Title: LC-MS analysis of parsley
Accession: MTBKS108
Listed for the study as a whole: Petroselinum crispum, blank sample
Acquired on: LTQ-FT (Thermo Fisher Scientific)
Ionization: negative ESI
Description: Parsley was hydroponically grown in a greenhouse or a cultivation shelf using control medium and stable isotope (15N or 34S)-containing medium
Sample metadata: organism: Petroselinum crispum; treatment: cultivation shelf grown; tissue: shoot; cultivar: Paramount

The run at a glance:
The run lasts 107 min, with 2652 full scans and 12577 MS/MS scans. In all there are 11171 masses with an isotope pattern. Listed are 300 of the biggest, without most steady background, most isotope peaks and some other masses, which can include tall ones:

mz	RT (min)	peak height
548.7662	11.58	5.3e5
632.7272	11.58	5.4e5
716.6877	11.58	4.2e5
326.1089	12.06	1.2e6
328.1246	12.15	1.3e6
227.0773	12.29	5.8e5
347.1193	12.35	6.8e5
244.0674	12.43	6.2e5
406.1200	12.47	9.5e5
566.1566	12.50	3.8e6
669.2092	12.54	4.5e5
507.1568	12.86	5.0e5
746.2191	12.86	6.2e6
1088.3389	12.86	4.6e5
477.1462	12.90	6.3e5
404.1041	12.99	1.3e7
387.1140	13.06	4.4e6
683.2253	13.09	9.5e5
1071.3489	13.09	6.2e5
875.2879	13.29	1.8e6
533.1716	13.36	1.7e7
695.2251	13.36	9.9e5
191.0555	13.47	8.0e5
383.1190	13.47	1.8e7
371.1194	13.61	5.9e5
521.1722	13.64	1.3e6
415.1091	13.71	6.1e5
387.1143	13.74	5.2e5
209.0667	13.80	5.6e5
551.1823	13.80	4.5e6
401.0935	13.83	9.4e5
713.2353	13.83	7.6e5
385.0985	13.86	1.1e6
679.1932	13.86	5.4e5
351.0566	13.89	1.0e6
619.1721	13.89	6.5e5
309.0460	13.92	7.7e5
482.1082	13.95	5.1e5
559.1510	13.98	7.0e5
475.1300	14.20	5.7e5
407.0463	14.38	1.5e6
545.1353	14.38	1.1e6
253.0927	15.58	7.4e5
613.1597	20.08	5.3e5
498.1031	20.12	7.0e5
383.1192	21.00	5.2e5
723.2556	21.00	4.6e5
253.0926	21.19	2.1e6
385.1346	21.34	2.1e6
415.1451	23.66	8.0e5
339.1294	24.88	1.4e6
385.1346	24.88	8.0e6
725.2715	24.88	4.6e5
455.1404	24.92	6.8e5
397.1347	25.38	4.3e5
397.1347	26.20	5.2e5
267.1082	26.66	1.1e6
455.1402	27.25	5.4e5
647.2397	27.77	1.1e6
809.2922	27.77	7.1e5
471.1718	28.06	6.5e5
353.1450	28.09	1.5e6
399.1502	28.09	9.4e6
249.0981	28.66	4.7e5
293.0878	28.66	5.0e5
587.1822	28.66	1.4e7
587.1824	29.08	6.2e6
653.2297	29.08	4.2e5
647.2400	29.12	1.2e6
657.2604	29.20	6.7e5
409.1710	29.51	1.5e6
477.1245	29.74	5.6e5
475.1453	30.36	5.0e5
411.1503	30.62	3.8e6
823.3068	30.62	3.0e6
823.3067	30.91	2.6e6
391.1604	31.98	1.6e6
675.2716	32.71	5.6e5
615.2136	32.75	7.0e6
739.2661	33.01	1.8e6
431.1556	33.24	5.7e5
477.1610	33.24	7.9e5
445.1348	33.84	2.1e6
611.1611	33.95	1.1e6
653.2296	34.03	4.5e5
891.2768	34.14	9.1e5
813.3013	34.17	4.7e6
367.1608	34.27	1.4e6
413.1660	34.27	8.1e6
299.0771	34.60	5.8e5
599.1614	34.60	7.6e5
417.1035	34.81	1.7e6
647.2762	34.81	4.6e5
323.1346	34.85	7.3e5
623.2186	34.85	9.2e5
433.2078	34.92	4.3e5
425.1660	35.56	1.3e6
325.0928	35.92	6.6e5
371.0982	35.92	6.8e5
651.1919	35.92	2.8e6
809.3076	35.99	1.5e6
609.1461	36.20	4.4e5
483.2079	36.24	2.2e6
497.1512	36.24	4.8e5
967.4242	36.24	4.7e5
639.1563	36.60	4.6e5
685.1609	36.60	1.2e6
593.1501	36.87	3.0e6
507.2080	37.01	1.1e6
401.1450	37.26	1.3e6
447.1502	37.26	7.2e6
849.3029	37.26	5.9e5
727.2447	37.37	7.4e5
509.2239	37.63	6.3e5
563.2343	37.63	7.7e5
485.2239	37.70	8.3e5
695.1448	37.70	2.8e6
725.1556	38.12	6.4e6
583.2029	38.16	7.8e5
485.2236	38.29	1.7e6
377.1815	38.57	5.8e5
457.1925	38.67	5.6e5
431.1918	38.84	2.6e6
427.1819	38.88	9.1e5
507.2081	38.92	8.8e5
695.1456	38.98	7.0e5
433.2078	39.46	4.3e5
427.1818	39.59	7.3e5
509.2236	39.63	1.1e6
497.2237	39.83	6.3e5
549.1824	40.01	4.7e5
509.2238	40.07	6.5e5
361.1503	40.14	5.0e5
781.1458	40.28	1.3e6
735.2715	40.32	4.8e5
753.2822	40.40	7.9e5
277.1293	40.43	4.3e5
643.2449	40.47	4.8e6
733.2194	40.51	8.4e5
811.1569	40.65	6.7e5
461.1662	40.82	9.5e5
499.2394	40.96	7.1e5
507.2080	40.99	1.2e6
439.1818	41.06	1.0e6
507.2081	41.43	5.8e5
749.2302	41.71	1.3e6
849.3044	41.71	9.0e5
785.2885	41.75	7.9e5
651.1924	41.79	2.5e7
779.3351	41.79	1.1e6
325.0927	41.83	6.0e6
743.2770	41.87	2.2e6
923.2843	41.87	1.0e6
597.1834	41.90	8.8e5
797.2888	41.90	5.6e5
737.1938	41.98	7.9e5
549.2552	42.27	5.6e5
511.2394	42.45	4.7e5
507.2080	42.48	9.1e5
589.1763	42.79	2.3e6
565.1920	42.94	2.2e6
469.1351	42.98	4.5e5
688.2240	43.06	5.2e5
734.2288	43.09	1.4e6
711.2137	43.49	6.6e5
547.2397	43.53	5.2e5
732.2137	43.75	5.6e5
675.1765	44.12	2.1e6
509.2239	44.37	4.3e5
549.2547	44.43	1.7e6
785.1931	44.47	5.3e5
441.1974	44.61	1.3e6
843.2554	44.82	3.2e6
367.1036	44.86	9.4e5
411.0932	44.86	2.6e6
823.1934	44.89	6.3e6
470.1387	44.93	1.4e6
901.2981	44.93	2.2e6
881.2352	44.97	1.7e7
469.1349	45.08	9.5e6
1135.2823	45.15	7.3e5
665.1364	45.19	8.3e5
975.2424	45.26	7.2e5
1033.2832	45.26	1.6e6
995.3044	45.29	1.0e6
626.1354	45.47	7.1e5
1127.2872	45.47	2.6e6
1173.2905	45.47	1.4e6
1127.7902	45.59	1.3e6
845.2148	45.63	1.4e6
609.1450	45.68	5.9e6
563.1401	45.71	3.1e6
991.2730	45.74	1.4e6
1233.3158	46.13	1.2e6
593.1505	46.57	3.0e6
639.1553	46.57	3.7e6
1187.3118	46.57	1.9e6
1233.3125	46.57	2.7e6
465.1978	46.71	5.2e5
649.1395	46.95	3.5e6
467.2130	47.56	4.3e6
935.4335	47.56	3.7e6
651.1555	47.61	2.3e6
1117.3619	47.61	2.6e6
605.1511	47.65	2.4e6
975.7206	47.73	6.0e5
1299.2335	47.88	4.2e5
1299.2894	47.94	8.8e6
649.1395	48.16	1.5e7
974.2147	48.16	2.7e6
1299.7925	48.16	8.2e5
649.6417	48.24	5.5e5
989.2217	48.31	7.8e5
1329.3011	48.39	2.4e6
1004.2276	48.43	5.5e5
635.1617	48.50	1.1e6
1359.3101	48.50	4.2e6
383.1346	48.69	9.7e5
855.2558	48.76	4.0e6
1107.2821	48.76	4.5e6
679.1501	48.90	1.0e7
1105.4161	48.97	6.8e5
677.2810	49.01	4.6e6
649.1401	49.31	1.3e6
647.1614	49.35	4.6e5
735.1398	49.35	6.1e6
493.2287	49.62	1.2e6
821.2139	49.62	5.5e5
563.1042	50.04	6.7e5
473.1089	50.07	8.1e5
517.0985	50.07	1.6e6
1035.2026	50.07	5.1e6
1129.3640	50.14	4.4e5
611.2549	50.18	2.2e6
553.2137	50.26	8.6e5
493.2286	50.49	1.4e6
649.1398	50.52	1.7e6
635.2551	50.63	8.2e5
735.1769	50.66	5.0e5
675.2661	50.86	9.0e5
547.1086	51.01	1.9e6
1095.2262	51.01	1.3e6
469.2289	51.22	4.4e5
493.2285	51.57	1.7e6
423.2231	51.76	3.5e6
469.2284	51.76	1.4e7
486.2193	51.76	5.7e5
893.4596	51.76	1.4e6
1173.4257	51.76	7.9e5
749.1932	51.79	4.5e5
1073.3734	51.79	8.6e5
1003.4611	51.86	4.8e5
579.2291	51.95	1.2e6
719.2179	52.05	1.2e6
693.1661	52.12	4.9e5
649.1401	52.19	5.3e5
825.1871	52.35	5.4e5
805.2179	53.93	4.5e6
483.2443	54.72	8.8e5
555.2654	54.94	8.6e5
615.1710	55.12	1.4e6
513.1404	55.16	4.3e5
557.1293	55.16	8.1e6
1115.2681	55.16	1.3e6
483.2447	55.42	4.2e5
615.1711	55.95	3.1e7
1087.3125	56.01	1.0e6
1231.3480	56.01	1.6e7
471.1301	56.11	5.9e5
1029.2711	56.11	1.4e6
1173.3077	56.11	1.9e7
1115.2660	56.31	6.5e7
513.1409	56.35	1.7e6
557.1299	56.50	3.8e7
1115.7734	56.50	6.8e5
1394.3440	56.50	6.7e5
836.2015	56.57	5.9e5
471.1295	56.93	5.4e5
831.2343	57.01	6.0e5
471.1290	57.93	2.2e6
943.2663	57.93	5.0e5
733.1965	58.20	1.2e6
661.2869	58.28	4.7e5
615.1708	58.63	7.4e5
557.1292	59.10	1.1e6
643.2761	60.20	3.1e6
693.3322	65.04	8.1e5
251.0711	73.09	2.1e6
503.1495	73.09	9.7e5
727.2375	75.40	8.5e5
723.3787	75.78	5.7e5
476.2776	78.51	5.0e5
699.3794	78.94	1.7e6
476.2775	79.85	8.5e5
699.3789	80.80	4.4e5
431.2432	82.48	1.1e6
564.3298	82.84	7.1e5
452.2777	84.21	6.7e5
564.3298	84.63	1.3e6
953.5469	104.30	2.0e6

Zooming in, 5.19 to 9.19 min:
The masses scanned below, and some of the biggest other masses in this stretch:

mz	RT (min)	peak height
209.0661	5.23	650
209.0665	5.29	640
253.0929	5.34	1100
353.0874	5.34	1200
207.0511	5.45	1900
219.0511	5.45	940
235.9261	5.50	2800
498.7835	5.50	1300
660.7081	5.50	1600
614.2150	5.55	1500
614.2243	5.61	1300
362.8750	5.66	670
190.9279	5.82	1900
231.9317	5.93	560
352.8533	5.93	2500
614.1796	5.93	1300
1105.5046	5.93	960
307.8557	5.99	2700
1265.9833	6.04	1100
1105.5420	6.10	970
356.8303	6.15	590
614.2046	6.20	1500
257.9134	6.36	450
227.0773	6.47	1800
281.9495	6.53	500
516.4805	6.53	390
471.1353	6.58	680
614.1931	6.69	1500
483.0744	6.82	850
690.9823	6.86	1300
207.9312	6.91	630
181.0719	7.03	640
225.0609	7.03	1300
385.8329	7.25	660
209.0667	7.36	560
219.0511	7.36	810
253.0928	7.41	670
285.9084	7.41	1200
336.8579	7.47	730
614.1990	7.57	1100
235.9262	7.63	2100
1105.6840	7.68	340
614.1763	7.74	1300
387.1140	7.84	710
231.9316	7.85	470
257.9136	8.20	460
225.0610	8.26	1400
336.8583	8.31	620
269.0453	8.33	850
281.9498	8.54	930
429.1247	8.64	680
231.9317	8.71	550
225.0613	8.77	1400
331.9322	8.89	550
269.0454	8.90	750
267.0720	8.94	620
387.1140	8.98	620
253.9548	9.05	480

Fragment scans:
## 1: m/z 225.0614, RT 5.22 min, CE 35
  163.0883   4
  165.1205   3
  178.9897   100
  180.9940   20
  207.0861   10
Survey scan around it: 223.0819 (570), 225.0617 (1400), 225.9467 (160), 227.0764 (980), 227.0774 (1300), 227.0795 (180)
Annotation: The ion is C7H13O8-. A better scan would help confirm this. Much of the strong signal is not assigned to this ion.

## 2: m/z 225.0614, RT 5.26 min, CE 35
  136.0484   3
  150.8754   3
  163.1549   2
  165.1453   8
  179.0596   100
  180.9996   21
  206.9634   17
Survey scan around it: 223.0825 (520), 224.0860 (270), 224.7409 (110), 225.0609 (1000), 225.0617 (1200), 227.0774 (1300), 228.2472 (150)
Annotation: The ion is C7H13O8-. The spectrum may be mixed.

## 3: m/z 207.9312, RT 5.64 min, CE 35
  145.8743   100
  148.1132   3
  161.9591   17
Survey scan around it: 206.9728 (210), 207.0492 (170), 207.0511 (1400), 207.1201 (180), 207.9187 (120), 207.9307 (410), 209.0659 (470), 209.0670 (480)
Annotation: Likely inorganic or metal-containing ion. (p = 0.65)

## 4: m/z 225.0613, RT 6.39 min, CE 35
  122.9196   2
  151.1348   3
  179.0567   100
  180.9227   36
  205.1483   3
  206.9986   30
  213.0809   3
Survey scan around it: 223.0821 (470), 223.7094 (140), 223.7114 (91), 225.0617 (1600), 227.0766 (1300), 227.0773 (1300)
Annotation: The ion is C7H13O8-. (p = 0.99).
Fragment ions: 179.0567 = C6H11O6- loss of CH2O2

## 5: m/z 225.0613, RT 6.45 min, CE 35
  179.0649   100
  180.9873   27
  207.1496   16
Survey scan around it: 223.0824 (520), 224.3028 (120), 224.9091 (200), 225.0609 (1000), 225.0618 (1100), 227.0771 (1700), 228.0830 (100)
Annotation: The ion is C7H13O8-. A better scan would help confirm this. Much of the strong signal is not assigned to this ion. The spectrum may be mixed.

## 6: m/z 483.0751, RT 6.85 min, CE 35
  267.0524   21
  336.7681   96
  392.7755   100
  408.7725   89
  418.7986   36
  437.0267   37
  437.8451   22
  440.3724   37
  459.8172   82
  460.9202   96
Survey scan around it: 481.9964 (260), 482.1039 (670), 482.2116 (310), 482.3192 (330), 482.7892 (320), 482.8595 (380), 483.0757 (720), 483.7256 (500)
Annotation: Likely inorganic or metal-containing ion. (p = 0.65) The spectrum may be mixed.

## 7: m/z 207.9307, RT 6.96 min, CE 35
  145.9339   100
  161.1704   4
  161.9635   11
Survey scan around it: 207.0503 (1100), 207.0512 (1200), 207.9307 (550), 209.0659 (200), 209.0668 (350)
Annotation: Likely inorganic or metal-containing ion. (p = 0.65)

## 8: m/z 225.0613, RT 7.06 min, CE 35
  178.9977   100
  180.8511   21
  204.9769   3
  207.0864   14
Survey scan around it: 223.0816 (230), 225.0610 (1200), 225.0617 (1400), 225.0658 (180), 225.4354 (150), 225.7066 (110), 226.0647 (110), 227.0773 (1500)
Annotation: Best ion formula, uncertain: C7H13O8-. Much of the strong signal is not assigned to this ion. The spectrum may be mixed.

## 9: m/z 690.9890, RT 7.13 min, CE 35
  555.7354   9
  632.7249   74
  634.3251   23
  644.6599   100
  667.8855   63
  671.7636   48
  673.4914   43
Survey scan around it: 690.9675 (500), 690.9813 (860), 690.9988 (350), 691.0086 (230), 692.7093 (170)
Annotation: Likely inorganic or metal-containing ion. (p = 0.65)

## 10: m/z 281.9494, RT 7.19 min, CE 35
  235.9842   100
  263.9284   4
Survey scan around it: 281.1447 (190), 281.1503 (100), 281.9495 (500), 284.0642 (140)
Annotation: Likely inorganic or metal-containing ion. (p = 0.65)

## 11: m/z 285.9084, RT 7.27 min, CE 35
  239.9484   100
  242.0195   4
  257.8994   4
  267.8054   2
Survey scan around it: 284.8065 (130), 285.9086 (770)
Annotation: Likely inorganic or metal-containing ion. (p = 0.65)

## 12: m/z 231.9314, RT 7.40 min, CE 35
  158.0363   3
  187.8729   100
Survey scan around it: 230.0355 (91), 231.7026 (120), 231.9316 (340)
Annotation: Likely inorganic or metal-containing ion. (p = 0.65)

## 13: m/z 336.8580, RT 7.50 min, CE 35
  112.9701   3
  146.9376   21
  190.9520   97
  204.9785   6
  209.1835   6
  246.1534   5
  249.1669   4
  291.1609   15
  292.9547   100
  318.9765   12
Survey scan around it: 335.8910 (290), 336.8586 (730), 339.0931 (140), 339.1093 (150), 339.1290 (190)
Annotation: Likely inorganic or metal-containing ion. (p = 0.65)

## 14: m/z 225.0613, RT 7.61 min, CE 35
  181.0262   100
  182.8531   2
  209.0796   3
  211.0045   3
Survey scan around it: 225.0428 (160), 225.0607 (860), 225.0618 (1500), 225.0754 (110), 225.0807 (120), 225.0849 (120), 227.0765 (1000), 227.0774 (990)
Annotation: Best ion formula, uncertain: C7H13O8-. A better scan would help confirm this. Much of the strong signal is not assigned to this ion. The spectrum may be mixed.

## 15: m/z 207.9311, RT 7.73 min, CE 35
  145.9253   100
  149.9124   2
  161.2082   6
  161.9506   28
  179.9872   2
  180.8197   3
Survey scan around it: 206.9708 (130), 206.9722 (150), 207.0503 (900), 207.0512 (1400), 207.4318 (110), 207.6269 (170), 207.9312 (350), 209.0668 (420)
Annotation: Likely inorganic or metal-containing ion. (p = 0.65)

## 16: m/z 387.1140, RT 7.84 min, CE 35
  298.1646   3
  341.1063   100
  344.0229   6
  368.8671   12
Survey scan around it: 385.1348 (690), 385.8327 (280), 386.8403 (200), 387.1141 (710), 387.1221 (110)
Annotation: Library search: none. Tentative formulas, best first: C17H25O6P2-, score 0.09.

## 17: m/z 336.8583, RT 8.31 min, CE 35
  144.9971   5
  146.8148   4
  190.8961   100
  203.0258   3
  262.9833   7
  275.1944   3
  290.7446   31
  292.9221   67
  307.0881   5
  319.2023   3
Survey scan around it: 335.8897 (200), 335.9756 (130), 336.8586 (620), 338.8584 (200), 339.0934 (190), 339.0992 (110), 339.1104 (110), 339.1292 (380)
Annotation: Likely inorganic or metal-containing ion. (p = 0.65)

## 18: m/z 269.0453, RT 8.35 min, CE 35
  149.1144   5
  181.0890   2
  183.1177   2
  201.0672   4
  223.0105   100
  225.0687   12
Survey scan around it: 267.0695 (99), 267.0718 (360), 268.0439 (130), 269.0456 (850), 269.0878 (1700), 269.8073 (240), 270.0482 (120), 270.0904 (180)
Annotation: Best ion formula, uncertain: C15H9O5-. A better scan would help confirm this. Much of the strong signal is not assigned to this ion. The spectrum may be mixed.

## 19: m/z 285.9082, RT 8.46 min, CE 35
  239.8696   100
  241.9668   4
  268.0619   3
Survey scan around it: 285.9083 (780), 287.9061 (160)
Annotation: Likely inorganic or metal-containing ion. (p = 0.65)

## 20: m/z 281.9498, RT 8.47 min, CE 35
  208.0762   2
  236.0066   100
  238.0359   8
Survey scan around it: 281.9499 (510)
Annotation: Best ion formula, uncertain: C9H7Cl3NO3-. A better scan would help confirm this. Much of the strong signal is not assigned to this ion.

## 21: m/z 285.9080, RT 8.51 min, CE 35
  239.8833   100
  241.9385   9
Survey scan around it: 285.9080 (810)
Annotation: Likely inorganic or metal-containing ion. (p = 0.65)

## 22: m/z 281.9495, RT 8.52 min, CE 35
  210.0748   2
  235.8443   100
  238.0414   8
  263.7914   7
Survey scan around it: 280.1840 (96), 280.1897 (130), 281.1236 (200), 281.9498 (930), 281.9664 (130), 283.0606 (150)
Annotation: Likely inorganic or metal-containing ion. (p = 0.65)

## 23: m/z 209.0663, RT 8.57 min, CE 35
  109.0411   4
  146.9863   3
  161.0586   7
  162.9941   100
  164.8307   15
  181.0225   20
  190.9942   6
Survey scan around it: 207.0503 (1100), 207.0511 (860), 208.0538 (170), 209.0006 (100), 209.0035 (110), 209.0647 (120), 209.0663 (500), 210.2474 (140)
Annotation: Best ion formula, uncertain: C7H13O7-. Another ion of the same compound would help confirm this. Much of the strong signal is not assigned to this ion.

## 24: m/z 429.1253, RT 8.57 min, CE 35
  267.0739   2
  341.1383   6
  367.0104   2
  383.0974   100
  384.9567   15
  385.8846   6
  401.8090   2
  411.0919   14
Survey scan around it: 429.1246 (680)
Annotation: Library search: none. Tentative formulas, best first: C23H20F3N2OS-, score 0.57. If right, neutral C23H21F3N2OS, [M-H]-.

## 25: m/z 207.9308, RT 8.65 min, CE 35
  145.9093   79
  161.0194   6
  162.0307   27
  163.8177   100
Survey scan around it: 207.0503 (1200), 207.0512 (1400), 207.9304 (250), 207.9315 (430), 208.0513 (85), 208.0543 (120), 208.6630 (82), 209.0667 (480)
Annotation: Likely inorganic or metal-containing ion. (p = 0.65) The spectrum may be mixed.

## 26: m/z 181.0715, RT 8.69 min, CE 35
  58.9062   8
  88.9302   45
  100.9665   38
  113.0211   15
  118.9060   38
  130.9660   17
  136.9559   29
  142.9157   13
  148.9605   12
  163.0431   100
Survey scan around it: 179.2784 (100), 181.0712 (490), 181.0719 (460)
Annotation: Best ion formula, uncertain: C6H13O6-. Much of the strong signal is not assigned to this ion.

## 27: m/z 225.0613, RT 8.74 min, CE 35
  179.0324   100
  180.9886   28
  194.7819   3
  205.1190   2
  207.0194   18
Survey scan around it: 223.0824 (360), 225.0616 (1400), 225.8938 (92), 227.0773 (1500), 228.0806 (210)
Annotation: Best ion formula, uncertain: C7H13O8-. A better scan would help confirm this. Much of the strong signal is not assigned to this ion.

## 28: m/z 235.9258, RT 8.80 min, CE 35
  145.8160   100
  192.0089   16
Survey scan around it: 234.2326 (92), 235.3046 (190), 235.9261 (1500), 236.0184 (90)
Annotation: Likely inorganic or metal-containing ion. (p = 0.65)

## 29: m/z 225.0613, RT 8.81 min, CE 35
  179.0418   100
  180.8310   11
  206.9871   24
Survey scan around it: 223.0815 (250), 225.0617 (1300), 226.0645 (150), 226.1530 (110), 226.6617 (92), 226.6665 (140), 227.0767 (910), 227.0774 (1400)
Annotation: Best ion formula, uncertain: C7H13O8-. A better scan would help confirm this. Much of the strong signal is not assigned to this ion.

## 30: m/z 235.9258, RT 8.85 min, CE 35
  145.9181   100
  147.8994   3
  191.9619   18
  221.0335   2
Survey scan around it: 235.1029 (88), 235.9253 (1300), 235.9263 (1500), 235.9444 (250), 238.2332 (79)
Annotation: Likely inorganic or metal-containing ion. (p = 0.65) The spectrum may be mixed.

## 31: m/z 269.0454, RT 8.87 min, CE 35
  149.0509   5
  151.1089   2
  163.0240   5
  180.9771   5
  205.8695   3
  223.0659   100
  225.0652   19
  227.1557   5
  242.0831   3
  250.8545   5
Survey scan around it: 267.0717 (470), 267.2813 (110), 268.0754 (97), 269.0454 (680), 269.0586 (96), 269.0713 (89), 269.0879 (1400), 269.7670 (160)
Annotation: Best ion formula, uncertain: C15H9O5-. A better scan would help confirm this. Much of the strong signal is not assigned to this ion. The spectrum may be mixed.

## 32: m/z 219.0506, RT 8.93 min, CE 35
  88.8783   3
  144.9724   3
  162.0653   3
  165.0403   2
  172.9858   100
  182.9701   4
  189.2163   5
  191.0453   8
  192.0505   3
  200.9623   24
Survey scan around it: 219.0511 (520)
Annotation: Best ion formula, uncertain: C8H11O7-. A better scan would help confirm this. Much of the strong signal is not assigned to this ion.

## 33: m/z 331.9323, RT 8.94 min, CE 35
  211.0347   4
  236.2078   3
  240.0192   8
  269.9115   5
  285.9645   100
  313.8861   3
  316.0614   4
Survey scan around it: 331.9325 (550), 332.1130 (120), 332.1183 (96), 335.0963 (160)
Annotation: Likely inorganic or metal-containing ion. (p = 0.65)

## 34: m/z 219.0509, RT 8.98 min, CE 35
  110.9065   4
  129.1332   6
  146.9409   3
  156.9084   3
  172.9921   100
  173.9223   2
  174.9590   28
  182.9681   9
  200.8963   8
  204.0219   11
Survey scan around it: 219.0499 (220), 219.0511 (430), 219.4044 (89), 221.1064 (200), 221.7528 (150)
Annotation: Best ion formula, uncertain: C8H11O7-. A better scan would help confirm this. Much of the strong signal is not assigned to this ion.

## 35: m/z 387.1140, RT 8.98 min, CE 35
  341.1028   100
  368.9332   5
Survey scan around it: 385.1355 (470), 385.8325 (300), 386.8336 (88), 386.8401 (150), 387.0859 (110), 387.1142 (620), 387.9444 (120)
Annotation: Best ion formula, uncertain: C13H23O13-.

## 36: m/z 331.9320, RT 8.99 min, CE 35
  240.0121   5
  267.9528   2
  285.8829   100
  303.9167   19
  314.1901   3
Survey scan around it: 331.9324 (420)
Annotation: Likely inorganic or metal-containing ion. (p = 0.65)

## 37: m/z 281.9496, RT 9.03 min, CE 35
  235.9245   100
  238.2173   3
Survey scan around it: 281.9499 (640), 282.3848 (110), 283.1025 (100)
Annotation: Likely inorganic or metal-containing ion. (p = 0.65)

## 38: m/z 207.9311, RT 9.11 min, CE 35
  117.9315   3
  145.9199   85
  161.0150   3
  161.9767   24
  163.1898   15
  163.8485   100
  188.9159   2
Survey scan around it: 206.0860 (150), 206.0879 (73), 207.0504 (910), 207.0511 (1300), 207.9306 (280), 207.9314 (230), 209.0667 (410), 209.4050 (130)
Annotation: Likely inorganic or metal-containing ion. (p = 0.65)

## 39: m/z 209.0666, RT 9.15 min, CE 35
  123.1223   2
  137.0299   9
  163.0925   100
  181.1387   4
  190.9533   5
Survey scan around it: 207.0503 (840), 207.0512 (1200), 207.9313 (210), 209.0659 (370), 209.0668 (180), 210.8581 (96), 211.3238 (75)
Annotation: Best ion formula, uncertain: C7H13O7-. Another ion of the same compound would help confirm this. Much of the strong signal is not assigned to this ion.

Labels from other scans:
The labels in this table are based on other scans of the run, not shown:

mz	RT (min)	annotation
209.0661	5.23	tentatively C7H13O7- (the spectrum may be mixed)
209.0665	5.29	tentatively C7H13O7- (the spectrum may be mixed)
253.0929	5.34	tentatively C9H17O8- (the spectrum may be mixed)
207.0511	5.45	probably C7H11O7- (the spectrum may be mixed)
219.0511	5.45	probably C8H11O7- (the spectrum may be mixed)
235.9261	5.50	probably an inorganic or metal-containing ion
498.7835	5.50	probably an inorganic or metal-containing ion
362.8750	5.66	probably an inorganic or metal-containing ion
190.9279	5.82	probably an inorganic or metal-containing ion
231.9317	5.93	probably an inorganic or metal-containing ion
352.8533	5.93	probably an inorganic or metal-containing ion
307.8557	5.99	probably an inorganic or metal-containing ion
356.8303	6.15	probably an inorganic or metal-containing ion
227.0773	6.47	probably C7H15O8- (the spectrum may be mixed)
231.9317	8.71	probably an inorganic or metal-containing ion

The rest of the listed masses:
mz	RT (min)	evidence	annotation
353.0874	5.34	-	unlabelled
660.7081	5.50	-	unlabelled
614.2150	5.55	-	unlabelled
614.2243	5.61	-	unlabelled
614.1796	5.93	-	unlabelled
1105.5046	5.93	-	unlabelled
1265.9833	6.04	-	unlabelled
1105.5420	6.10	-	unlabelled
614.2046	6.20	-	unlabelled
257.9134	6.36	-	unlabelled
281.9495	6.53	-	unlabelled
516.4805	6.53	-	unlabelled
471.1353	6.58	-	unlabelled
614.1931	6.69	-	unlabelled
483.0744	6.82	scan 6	probably an inorganic or metal-containing ion
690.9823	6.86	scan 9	probably an inorganic or metal-containing ion
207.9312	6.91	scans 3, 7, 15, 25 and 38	probably an inorganic or metal-containing ion
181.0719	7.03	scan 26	tentatively C6H13O6- (the spectrum may be mixed)
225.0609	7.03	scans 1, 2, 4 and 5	probably C7H13O8- (the spectrum may be mixed)
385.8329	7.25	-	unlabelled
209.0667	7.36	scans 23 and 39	tentatively C7H13O7- (the spectrum may be mixed)
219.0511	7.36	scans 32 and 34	tentatively C8H11O7- (the spectrum may be mixed)
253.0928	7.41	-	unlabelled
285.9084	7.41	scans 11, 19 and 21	probably an inorganic or metal-containing ion
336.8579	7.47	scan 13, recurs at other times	probably an inorganic or metal-containing ion (perhaps background, or a peak's tail)
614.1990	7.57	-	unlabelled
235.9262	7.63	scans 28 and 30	probably an inorganic or metal-containing ion
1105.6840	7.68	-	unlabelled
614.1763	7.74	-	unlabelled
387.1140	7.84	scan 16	unlabelled
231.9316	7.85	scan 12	probably an inorganic or metal-containing ion
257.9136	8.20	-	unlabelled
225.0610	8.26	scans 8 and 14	tentatively C7H13O8- (the spectrum may be mixed)
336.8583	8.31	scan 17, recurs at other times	probably an inorganic or metal-containing ion (perhaps background, or a peak's tail)
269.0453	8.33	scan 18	tentatively C15H9O5- (the spectrum may be mixed)
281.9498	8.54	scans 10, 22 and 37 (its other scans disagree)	probably an inorganic or metal-containing ion
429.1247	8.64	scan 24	unlabelled
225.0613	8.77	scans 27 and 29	tentatively C7H13O8- (the spectrum may be mixed)
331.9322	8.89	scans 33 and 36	probably an inorganic or metal-containing ion
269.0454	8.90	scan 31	tentatively C15H9O5- (the spectrum may be mixed)
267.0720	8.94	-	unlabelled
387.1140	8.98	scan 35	tentatively C13H23O13-
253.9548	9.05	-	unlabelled